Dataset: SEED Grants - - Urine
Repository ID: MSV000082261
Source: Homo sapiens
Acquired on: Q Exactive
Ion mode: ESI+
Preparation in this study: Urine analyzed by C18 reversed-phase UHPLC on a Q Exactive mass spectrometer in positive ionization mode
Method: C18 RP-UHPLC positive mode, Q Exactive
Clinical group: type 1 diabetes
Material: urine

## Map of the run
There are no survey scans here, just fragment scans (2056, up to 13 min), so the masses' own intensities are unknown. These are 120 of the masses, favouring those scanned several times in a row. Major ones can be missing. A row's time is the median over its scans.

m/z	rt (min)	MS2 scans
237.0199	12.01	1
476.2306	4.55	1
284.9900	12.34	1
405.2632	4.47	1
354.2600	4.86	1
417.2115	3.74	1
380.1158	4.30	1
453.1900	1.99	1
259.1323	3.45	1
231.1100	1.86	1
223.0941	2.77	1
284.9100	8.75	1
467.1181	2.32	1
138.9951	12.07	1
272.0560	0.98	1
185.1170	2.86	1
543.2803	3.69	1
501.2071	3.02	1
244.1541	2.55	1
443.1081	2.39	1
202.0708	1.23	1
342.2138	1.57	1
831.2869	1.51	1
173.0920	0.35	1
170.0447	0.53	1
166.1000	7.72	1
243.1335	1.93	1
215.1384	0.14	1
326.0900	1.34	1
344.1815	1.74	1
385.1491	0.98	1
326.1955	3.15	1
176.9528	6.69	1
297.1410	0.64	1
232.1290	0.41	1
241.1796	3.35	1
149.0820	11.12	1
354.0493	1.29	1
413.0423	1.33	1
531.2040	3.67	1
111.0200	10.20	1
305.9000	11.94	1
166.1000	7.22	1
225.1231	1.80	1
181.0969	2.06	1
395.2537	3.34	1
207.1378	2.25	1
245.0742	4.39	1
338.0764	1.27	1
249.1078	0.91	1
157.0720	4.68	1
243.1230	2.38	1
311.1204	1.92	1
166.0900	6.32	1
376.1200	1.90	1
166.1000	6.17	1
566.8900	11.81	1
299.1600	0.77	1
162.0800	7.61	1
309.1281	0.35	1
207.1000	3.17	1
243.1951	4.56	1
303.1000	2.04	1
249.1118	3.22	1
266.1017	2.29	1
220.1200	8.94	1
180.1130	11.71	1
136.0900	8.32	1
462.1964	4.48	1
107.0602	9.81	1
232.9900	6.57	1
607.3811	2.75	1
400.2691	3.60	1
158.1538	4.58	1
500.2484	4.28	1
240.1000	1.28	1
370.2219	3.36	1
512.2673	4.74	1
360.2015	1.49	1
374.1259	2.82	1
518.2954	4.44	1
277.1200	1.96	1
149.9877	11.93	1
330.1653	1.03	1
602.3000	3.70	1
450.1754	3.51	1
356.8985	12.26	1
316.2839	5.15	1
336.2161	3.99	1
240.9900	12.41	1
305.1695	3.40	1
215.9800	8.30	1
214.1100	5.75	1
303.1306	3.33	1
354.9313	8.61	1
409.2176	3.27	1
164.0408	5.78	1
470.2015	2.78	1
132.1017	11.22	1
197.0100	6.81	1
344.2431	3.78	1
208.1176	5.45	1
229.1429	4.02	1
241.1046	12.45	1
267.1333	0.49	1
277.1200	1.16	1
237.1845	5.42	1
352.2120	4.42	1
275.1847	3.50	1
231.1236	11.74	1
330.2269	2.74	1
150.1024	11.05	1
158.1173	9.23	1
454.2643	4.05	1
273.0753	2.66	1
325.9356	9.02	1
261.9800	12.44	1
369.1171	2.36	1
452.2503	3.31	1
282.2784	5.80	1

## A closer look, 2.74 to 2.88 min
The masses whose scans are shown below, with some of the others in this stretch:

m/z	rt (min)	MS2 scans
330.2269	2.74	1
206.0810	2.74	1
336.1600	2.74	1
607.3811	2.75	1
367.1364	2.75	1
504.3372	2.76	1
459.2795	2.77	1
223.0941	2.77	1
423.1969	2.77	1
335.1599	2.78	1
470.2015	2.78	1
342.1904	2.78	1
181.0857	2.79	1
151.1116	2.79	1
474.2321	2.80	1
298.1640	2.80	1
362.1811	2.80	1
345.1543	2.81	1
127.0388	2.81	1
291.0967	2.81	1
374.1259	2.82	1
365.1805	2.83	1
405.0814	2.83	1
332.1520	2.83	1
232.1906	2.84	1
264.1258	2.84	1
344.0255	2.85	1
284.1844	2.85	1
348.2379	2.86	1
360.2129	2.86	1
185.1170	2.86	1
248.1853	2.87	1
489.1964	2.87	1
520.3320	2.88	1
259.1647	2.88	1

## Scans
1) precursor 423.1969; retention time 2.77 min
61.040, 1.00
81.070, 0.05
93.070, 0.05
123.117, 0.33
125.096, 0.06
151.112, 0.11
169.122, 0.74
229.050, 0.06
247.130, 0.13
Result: Ion formula C17H31N2O10+; adduct and structure open. This ion alone may not settle the call.
Peak formulas, by exact mass: 229.050 = C13H9O4+; 169.122 = C10H17O2+; 151.112 = C10H15O+; 125.096 = C8H13O+; 123.117 = C9H15+; 93.070 = C7H9+; 81.070 = C6H9+

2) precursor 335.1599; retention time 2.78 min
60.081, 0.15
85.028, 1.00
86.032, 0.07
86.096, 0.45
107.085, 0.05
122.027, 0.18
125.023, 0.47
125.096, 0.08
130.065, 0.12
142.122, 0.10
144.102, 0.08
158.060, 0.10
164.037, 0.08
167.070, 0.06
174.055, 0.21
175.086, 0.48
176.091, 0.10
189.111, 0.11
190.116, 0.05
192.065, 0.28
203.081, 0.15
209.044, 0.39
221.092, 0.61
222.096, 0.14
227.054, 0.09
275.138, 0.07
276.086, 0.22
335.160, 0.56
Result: Probably not a sample metabolite as such: calcium adduct ion, CaC11H27N4O5+.

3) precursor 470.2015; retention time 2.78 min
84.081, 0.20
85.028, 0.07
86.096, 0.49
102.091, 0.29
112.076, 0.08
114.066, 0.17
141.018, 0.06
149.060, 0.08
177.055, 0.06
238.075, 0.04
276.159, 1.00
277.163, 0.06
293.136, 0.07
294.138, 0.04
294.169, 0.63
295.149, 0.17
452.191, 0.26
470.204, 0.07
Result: Tentative composition C22H32NO10+.
Peak formulas, by exact mass: 470.204 = precursor; 452.191 = C22H30NO9+; 294.169 = C16H24NO4+; 276.159 = C16H22NO3+; 177.055 = C10H9O3+; 149.060 = C9H9O2+; 141.018 = C6H5O4+; 112.076 = C6H10NO+; 102.091 = C5H12NO+; 86.096 = C5H12N+; 85.028 = C4H5O2+; 84.081 = C5H10N+

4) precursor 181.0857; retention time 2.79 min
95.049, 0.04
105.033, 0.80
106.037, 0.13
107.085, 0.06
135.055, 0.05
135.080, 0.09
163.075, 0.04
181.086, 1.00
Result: Ion C10H13O3+, likely [M+H]+ of C10H12O3; structure open.
Peak formulas, by exact mass: 181.086 = precursor; 163.075 = C10H11O2+; 135.080 = C9H11O+; 107.085 = C8H11+; 105.033 = C7H5O+; 95.049 = C6H7O+

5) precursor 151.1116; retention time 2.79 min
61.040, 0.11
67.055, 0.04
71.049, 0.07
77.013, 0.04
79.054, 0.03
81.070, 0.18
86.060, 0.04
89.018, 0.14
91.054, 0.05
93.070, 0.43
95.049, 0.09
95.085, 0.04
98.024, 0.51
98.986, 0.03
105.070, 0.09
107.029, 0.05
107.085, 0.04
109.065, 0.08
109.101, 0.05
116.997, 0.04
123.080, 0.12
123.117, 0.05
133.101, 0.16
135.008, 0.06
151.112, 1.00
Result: Ion formula C10H15O+; adduct and structure open.
Peak formulas, by exact mass: 151.112 = precursor; 133.101 = C10H13+; 123.117 = C9H15+; 123.080 = C8H11O+; 109.101 = C8H13+; 109.065 = C7H9O+; 107.085 = C8H11+; 105.070 = C8H9+; 95.085 = C7H11+; 95.049 = C6H7O+; 93.070 = C7H9+; 91.054 = C7H7+; 81.070 = C6H9+; 79.054 = C6H7+; 71.049 = C4H7O+; 67.055 = C5H7+

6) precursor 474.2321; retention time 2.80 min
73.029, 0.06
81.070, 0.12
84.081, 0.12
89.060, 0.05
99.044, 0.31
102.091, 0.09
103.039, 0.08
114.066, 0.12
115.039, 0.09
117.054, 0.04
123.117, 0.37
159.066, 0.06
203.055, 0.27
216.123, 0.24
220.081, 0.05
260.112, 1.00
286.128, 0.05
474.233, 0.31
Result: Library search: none. Formula: undetermined. Fragments with one fitting formula: 123.117 C9H15+, 115.039 C5H7O3+, 114.066 C4H8N3O+, 103.039 C4H7O3+, 102.091 C5H12NO+, 99.044 C5H7O2+, 84.081 C5H10N+, 81.070 C6H9+, 73.029 C3H5O2+.

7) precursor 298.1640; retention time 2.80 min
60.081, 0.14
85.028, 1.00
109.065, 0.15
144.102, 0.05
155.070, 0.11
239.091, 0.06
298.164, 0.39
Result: Ion formula C15H24NO5+; adduct and structure open. This ion alone may not settle the call.
Peak formulas, by exact mass: 298.164 = precursor; 239.091 = C12H15O5+; 155.070 = C8H11O3+; 144.102 = C7H14NO2+; 109.065 = C7H9O+; 85.028 = C4H5O2+; 60.081 = C3H10N+

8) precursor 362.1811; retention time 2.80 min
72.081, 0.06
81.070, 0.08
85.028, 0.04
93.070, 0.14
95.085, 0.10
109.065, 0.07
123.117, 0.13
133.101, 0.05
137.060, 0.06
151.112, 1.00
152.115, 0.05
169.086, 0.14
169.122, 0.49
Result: Ion C16H28NO8+, likely [M+NH4]+ of C16H24O8; structure open.
Peak formulas, by exact mass: 169.122 = C10H17O2+; 169.086 = C9H13O3+; 151.112 = C10H15O+; 137.060 = C8H9O2+; 133.101 = C10H13+; 123.117 = C9H15+; 109.065 = C7H9O+; 95.085 = C7H11+; 93.070 = C7H9+; 85.028 = C4H5O2+; 81.070 = C6H9+

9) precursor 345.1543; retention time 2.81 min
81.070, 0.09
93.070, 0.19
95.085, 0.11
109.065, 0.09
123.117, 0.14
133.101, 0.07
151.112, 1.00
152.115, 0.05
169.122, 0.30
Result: Comes out with scan 8, and together they fit one molecule, C16H24O8, as [M+NH4]+ there and [M+H]+ here. That would make the ion C16H25O8+.
Peak formulas, by exact mass: 169.122 = C10H17O2+; 151.112 = C10H15O+; 133.101 = C10H13+; 123.117 = C9H15+; 109.065 = C7H9O+; 95.085 = C7H11+; 93.070 = C7H9+; 81.070 = C6H9+

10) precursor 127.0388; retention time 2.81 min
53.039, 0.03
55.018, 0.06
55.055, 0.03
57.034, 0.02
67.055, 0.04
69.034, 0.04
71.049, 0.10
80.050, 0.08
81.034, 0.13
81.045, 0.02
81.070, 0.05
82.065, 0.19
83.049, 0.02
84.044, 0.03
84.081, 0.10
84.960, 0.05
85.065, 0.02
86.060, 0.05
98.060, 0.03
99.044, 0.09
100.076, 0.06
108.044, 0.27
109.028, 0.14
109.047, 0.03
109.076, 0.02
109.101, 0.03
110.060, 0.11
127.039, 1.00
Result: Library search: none. Formula: undetermined. Mass differences fit H2O to 109.028, CO to 99.044, CH2O2 to 81.034. Fragments with one fitting formula: 109.028 C6H5O2+, 99.044 C5H7O2+, 83.049 C5H7O+, 81.045 C4H5N2+, 81.034 C5H5O+, 71.049 C4H7O+, 69.034 C4H5O+, 67.055 C5H7+, 57.034 C3H5O+, 55.055 C4H7+, 55.018 C3H3O+, 53.039 C4H5+.

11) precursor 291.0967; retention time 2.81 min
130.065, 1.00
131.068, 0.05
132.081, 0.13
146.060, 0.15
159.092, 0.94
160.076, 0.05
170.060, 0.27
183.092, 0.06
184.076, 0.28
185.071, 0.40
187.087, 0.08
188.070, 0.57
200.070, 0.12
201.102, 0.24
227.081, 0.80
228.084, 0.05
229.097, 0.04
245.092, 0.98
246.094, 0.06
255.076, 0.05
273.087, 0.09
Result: Tentatively Malonyltryptophan, O=C(O)CC(=O)NC(Cc1c[nH]c2ccccc12)C(=O)O (C14H14N2O5, [M+H]+). Likely class: Carboxylic acids and derivatives.
Possible structures for C14H14N2O5 [M+H]+ (probability): 68% Malonyltryptophan, O=C(O)CC(=O)NC(Cc1c[nH]c2ccccc12)C(=O)O; 32% not listed
Peak formulas, by exact mass: 273.087 = C14H13N2O4+; 255.076 = C14H11N2O3+; 245.092 = C13H13N2O3+; 229.097 = C13H13N2O2+; 227.081 = C13H11N2O2+; 201.102 = C12H13N2O+; 200.070 = C12H10NO2+; 188.070 = C11H10NO2+; 187.087 = C11H11N2O+; 185.071 = C11H9N2O+; 184.076 = C12H10NO+; 183.092 = C12H11N2+; 170.060 = C11H8NO+; 160.076 = C10H10NO+; 159.092 = C10H11N2+; 146.060 = C9H8NO+; 132.081 = C9H10N+; 130.065 = C9H8N+

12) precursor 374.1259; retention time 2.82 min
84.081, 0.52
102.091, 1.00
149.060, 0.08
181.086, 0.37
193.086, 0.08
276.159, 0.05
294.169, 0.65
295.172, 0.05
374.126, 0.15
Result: Ion C16H24NO7S+, likely [M+H]+ of C16H23NO7S; structure open.
Possible structures for C16H23NO7S [M+H]+ (probability): 46% O=C(CCCCc1ccc(O)c(OS(=O)(=O)O)c1)N1CCC(O)CC1; 3% O=C(CCCCc1ccc(O)c(OS(=O)(=O)O)c1)N1CCCC(O)C1 (in silico); 51% not listed
Peak formulas, by exact mass: 374.126 = precursor; 294.169 = C16H24NO4+; 276.159 = C16H22NO3+; 193.086 = C11H13O3+; 181.086 = C10H13O3+; 149.060 = C9H9O2+; 102.091 = C5H12NO+; 84.081 = C5H10N+

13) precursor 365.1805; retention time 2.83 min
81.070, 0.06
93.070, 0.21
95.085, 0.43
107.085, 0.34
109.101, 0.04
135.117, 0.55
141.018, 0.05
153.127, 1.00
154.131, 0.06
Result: Ion C16H29O9+, likely [M+H]+ of C16H28O9; structure open.
Peak formulas, by exact mass: 153.127 = C10H17O+; 141.018 = C6H5O4+; 135.117 = C10H15+; 109.101 = C8H13+; 107.085 = C8H11+; 95.085 = C7H11+; 93.070 = C7H9+; 81.070 = C6H9+

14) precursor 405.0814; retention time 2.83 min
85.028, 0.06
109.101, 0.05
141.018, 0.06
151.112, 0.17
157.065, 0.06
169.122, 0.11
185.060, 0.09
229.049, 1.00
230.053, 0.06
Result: Ion C19H17O10+, likely [M+H]+ of C19H16O10; structure open. Likely class: Organooxygen compounds.
Possible structures for C19H16O10 [M+H]+ (probability): 22% urolithin A 8-O-glucuronide, O=C(O)C1OC(Oc2ccc3c(c2)c(=O)oc2cc(O)ccc23)C(O)C(O)C1O; 17% O=C(O)C1OC(Oc2ccc3c(c2)oc(=O)c2cc(O)ccc23)C(O)C(O)C1O; 61% not listed
Peak formulas, by exact mass: 229.049 = C13H9O4+; 185.060 = C12H9O2+; 157.065 = C11H9O+; 141.018 = C6H5O4+; 85.028 = C4H5O2+

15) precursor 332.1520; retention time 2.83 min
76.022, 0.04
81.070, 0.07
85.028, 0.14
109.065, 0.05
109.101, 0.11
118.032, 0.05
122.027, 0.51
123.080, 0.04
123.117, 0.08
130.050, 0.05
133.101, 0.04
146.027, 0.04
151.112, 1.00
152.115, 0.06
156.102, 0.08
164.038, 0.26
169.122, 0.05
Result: Ion C15H26NO5S+, likely [M+H]+ of C15H25NO5S; structure open. Likely class: Carboxylic acids and derivatives.
Peak formulas, by exact mass: 169.122 = C10H17O2+; 164.038 = C5H10NO3S+; 156.102 = C8H14NO2+; 151.112 = C10H15O+; 146.027 = C5H8NO2S+; 133.101 = C10H13+; 130.050 = C5H8NO3+; 123.117 = C9H15+; 123.080 = C8H11O+; 122.027 = C3H8NO2S+; 118.032 = C4H8NOS+; 109.101 = C8H13+; 109.065 = C7H9O+; 85.028 = C4H5O2+; 81.070 = C6H9+; 76.022 = C2H6NS+

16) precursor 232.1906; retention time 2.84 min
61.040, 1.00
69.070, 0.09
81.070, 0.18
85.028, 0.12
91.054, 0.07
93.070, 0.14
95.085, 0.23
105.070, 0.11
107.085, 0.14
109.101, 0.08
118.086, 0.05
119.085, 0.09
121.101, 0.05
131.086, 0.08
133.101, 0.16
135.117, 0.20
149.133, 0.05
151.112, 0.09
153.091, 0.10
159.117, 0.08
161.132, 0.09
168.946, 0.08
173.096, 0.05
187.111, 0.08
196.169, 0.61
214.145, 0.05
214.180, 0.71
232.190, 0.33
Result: Ion formula C12H26NO3+; adduct and structure open.
Peak formulas, by exact mass: 232.190 = precursor; 214.180 = C12H24NO2+; 196.169 = C12H22NO+; 161.132 = C12H17+; 151.112 = C10H15O+; 149.133 = C11H17+; 135.117 = C10H15+; 133.101 = C10H13+; 121.101 = C9H13+; 119.085 = C9H11+; 109.101 = C8H13+; 107.085 = C8H11+; 105.070 = C8H9+; 95.085 = C7H11+; 93.070 = C7H9+; 91.054 = C7H7+; 85.028 = C4H5O2+; 81.070 = C6H9+; 69.070 = C5H9+

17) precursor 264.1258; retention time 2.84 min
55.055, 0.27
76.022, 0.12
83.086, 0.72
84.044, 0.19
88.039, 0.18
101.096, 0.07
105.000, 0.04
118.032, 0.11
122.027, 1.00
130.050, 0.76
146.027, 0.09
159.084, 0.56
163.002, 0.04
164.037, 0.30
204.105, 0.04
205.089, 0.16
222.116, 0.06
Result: Ion C11H22NO4S+, likely [M+H]+ of C11H21NO4S; structure open. Likely class: Carboxylic acids and derivatives.
Peak formulas, by exact mass: 222.116 = C9H20NO3S+; 205.089 = C9H17O3S+; 204.105 = C9H18NO2S+; 164.037 = C5H10NO3S+; 159.084 = C8H15OS+; 146.027 = C5H8NO2S+; 130.050 = C5H8NO3+; 122.027 = C3H8NO2S+; 118.032 = C4H8NOS+; 105.000 = C3H5O2S+; 101.096 = C6H13O+; 88.039 = C3H6NO2+; 84.044 = C4H6NO+; 83.086 = C6H11+; 76.022 = C2H6NS+; 55.055 = C4H7+

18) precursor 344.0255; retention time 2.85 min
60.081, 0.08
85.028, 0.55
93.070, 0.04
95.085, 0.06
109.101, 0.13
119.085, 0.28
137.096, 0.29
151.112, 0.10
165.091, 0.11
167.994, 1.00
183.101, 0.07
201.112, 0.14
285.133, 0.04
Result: Tentative composition C13H14NO6S2+.
Possible structures for C13H13NO6S2 [M+H]+ (probability): 47% O=C(O)C1OC(Sc2nc3ccccc3s2)C(O)C(O)C1O; 53% not listed
Peak formulas, by exact mass: 167.994 = C7H6NS2+; 165.091 = C10H13O2+; 119.085 = C9H11+; 95.085 = C7H11+; 93.070 = C7H9+; 85.028 = C4H5O2+

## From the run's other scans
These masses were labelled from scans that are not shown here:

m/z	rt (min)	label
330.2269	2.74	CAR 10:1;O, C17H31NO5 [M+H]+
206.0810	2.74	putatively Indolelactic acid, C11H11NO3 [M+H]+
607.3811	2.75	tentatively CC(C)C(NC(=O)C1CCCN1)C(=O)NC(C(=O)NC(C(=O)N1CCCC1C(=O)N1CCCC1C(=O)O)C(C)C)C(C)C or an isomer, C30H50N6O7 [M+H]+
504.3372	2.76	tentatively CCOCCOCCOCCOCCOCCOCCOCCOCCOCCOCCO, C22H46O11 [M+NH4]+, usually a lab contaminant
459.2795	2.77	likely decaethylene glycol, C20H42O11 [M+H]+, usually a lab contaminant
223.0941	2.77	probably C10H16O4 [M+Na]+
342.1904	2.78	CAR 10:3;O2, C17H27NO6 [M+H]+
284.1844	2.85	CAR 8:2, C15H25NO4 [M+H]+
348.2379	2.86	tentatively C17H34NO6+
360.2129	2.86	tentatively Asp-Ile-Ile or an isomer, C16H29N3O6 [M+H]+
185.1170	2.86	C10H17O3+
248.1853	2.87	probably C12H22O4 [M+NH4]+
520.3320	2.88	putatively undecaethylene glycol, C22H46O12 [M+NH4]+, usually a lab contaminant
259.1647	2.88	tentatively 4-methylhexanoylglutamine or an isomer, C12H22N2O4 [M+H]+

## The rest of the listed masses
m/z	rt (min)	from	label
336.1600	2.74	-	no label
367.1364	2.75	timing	probably [M+Na]+ of the molecule that gives 345.1543 (C16H24O8)
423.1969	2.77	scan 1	probably C17H31N2O10+
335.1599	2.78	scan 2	probably a calcium adduct ion
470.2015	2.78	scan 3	tentatively C22H32NO10+
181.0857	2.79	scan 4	probably C10H12O3 [M+H]+
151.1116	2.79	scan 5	C10H15O+
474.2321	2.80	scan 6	no label
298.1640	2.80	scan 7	probably C15H24NO5+
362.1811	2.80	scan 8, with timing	probably [M+NH4]+ of the molecule that gives 345.1543 (C16H24O8)
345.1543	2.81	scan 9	probably C16H24O8 [M+H]+
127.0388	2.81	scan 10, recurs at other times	no label (perhaps background, or a peak's tail)
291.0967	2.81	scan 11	tentatively Malonyltryptophan, C14H14N2O5 [M+H]+
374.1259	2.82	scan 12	probably C16H23NO7S [M+H]+
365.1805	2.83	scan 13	probably C16H28O9 [M+H]+
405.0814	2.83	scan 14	probably C19H16O10 [M+H]+
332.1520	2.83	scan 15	probably C15H25NO5S [M+H]+
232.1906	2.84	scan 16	C12H26NO3+
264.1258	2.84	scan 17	probably C11H21NO4S [M+H]+
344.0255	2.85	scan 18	tentatively C13H14NO6S2+
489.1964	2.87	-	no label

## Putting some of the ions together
- At 2.81 min, 3 masses probably come from one molecule, C16H24O8: 345.1543 [M+H]+, 367.1364 [M+Na]+ and 362.1811 [M+NH4]+.